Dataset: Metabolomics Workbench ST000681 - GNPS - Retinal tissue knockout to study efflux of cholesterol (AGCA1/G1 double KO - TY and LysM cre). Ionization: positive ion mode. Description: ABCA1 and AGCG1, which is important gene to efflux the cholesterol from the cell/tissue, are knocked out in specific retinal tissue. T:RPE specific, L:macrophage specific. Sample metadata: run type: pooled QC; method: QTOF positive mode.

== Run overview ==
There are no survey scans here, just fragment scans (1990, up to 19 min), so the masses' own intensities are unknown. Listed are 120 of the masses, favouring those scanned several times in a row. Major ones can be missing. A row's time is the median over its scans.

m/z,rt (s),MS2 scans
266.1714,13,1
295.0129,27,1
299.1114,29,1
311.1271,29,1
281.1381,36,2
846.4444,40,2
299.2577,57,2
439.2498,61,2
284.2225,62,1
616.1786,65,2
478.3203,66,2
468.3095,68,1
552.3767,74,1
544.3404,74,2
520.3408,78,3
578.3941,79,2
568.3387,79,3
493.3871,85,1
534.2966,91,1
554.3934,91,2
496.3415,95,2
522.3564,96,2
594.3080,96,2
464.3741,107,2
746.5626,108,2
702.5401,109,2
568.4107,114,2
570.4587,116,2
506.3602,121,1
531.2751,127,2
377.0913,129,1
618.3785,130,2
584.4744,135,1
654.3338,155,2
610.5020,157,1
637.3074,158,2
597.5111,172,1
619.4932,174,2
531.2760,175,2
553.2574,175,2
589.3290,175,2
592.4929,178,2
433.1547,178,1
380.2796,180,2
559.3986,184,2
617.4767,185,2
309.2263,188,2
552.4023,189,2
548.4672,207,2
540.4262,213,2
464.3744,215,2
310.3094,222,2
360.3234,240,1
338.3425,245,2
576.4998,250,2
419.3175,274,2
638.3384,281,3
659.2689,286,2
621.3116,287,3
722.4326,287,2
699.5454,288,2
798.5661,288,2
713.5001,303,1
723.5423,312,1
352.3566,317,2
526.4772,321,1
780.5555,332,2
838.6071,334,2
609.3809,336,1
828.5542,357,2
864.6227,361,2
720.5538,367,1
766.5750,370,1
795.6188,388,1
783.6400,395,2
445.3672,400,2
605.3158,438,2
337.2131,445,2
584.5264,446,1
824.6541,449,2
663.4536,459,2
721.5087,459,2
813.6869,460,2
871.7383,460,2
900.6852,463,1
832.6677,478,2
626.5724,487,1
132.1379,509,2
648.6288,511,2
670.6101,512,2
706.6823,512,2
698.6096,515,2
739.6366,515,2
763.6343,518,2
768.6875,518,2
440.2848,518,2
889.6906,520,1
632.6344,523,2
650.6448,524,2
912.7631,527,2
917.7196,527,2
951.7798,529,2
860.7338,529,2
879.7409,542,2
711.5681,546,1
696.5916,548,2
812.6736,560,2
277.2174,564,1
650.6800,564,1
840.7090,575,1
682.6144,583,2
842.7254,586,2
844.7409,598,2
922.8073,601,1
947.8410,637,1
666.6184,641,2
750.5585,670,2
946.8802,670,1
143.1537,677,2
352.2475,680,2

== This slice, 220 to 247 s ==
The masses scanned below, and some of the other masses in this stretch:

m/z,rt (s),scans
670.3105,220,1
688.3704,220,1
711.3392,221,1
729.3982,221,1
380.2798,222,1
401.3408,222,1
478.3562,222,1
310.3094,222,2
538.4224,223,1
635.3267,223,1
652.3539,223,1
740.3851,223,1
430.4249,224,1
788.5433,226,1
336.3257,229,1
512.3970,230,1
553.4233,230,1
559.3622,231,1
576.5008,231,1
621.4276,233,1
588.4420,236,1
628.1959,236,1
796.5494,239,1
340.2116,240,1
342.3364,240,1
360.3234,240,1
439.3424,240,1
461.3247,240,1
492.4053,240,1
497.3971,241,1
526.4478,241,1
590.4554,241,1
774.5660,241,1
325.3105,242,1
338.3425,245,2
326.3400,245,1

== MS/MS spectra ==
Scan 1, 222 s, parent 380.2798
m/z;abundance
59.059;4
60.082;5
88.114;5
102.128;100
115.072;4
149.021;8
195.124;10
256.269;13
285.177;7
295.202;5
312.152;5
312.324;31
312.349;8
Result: Tentative composition C22H38NO4+. Estimated probability 0.74.
Peak assignments: 102.128 C6H16N+

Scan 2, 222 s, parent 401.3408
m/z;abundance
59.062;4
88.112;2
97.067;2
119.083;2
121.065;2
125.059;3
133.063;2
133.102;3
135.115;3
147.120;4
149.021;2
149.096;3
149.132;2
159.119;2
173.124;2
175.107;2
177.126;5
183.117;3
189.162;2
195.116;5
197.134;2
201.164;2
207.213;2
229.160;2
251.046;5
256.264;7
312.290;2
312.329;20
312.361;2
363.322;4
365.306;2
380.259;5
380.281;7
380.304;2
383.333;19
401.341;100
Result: Tentative composition C27H45O2+.

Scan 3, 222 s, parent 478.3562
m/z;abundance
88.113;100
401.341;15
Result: Fragments with one fitting formula: 88.113 C5H14N+. Formula candidates: C28H48NO5+, score 0.14. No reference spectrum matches.

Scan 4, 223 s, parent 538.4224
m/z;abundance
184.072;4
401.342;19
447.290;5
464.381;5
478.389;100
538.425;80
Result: Tentative composition C28H61NO6P+. This scan alone may not settle the call. Much of the strong signal is not assigned to this ion.

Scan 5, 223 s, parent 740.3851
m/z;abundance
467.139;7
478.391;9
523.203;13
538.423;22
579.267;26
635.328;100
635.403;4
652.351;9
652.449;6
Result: Formula candidates: C37H58NO14+, score 0.22. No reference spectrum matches.

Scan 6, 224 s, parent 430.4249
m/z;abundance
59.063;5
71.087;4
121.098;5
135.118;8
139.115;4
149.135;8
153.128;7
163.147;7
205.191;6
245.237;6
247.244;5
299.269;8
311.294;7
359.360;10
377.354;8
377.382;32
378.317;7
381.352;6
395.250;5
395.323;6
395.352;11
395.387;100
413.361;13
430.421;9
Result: Mass differences fit H2O + NH3 to 395.387. Fragments with one fitting formula: 153.128 C10H17O+. No formula scored well. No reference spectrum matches.

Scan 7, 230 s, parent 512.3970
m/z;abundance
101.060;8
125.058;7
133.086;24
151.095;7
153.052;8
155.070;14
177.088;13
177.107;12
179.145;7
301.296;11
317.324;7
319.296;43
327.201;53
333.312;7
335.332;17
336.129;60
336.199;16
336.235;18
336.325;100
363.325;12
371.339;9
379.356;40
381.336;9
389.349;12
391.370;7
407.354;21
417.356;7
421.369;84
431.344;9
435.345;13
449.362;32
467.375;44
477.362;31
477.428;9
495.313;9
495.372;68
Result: Tentative composition C29H54NO6+. This scan alone may not settle the call. Estimated probability 0.79.
Peak assignments: 101.060 C5H9O2+; 155.070 C8H11O3+; 335.332 C23H43O+; 336.325 C22H42NO+; 363.325 C24H43O2+; 379.356 C25H47O2+; 381.336 C24H45O3+; 407.354 C26H47O3+; 417.356 C24H49O5+ (loss of C5H5NO); 421.369 C27H49O3+ (loss of C2H5NO3); 435.345 C27H47O4+ (loss of C2H7NO2); 449.362 C28H49O4+ (loss of CH5NO2); 467.375 C28H51O5+ (loss of CH3NO)

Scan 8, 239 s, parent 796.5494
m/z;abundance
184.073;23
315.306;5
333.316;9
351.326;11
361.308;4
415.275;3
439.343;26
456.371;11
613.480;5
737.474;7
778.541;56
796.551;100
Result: Tentative composition C42H80NNaO9P+. This ion alone may not settle the call. Estimated probability 0.71.
Peak assignments: 315.306 C23H39+; 333.316 C23H41O+; 351.326 C23H43O2+; 737.474 C39H71NaO9P+ (loss of C3H9N); 796.551 precursor

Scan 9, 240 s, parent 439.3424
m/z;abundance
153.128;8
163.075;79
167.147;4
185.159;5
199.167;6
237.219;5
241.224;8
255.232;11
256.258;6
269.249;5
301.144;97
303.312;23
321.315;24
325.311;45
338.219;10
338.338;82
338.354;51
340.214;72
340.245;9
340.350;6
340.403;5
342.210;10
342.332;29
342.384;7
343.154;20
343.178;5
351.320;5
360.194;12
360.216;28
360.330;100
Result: The ion is C26H47O5+. This ion alone may not settle the call. Much of the strong signal is not assigned to this ion.

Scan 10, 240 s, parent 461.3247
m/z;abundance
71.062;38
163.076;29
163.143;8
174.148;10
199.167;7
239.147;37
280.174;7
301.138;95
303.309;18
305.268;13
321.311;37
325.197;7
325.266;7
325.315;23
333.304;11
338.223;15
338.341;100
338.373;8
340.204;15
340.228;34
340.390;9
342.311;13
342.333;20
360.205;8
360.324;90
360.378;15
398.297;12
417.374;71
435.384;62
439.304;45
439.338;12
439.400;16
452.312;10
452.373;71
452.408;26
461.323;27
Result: The ion is C26H46NaO5+. This ion alone may not settle the call. Much of the strong signal is not assigned to this ion.

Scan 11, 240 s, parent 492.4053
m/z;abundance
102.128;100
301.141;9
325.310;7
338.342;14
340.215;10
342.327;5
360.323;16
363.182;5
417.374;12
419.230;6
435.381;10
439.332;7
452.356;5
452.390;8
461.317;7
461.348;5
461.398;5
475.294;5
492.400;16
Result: Formula candidates: C30H54NO4+, score 0.52. The first would be C30H53NO4 as [M+H]+. Assuming C30H54NO4+: fragments: 435.381 C28H51O3+, 417.374 C28H49O2+, 338.342 C22H44NO+, 325.310 C21H41O2+, 102.128 C6H16N+. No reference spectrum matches.

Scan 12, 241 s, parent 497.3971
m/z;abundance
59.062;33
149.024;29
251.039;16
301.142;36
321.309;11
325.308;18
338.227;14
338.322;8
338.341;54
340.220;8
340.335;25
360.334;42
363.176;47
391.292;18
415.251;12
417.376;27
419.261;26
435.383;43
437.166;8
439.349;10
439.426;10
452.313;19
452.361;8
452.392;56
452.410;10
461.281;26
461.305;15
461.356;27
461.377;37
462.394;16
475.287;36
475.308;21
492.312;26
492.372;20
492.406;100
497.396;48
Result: Tentative composition C28H53N2O5+. This ion alone may not settle the call. Much of the strong signal is not assigned to this ion.

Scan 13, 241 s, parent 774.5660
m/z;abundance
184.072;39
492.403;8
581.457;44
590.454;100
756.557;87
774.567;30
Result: Tentatively the lipid PC 34:2;O (C42H80NO9P, [M+H]+). Estimated probability 0.70.
Peak assignments: 184.072 C5H15NO4P+; 492.403 C30H54NO4+; 590.454 C32H65NO6P+; 756.557 C42H79NO8P+ (loss of H2O); 774.567 precursor

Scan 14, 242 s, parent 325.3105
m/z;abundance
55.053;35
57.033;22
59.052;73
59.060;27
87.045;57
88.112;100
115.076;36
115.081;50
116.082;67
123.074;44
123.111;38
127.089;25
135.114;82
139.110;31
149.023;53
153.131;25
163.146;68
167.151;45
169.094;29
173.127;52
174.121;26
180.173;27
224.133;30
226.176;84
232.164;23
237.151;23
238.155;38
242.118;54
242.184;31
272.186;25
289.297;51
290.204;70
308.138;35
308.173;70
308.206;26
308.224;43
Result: Fragments with one fitting formula: 115.076 C6H11O2+, 88.112 C5H14N+, 87.045 C4H7O2+, 59.060 C2H7N2+, 57.033 C3H5O+, 55.053 C4H7+. No formula scored well. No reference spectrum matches.

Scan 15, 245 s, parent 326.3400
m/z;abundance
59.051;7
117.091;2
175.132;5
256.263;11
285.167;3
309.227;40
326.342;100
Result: Ion C21H44NO+, likely [M+H]+ of C21H43NO; structure open.

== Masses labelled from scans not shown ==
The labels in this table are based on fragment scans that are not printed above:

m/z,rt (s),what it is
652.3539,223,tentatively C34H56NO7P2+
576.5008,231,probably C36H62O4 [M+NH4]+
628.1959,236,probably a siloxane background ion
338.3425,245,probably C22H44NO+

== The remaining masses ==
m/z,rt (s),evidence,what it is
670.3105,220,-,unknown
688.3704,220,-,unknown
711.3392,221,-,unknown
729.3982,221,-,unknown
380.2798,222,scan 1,tentatively C22H38NO4+
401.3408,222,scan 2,tentatively C27H45O2+
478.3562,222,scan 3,unknown
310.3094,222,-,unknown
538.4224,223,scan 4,tentatively C28H61NO6P+ (the spectrum may be mixed)
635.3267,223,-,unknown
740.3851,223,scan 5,unknown
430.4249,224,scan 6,unknown
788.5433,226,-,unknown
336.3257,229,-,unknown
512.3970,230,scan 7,tentatively C29H54NO6+
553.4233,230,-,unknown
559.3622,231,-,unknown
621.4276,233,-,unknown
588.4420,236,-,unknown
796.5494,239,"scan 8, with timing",probably [M+Na]+ of the molecule that gives 774.5660 (tentatively PC 34:2;O)
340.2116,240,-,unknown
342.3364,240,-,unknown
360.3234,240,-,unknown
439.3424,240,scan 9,probably C26H47O5+ (the spectrum may be mixed)
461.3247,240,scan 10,probably C26H46NaO5+ (the spectrum may be mixed)
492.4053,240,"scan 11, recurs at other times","unknown (perhaps background, or a peak's tail)"
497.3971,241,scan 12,tentatively C28H53N2O5+ (the spectrum may be mixed)
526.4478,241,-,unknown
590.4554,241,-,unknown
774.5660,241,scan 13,"tentatively PC 34:2;O, C42H80NO9P [M+H]+"
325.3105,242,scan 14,unknown
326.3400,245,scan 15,probably C21H43NO [M+H]+

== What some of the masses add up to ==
- At 241 s, 2 masses probably come from one molecule, tentatively PC 34:2;O (C42H80NO9P): 774.5660 [M+H]+ and 796.5494 [M+Na]+.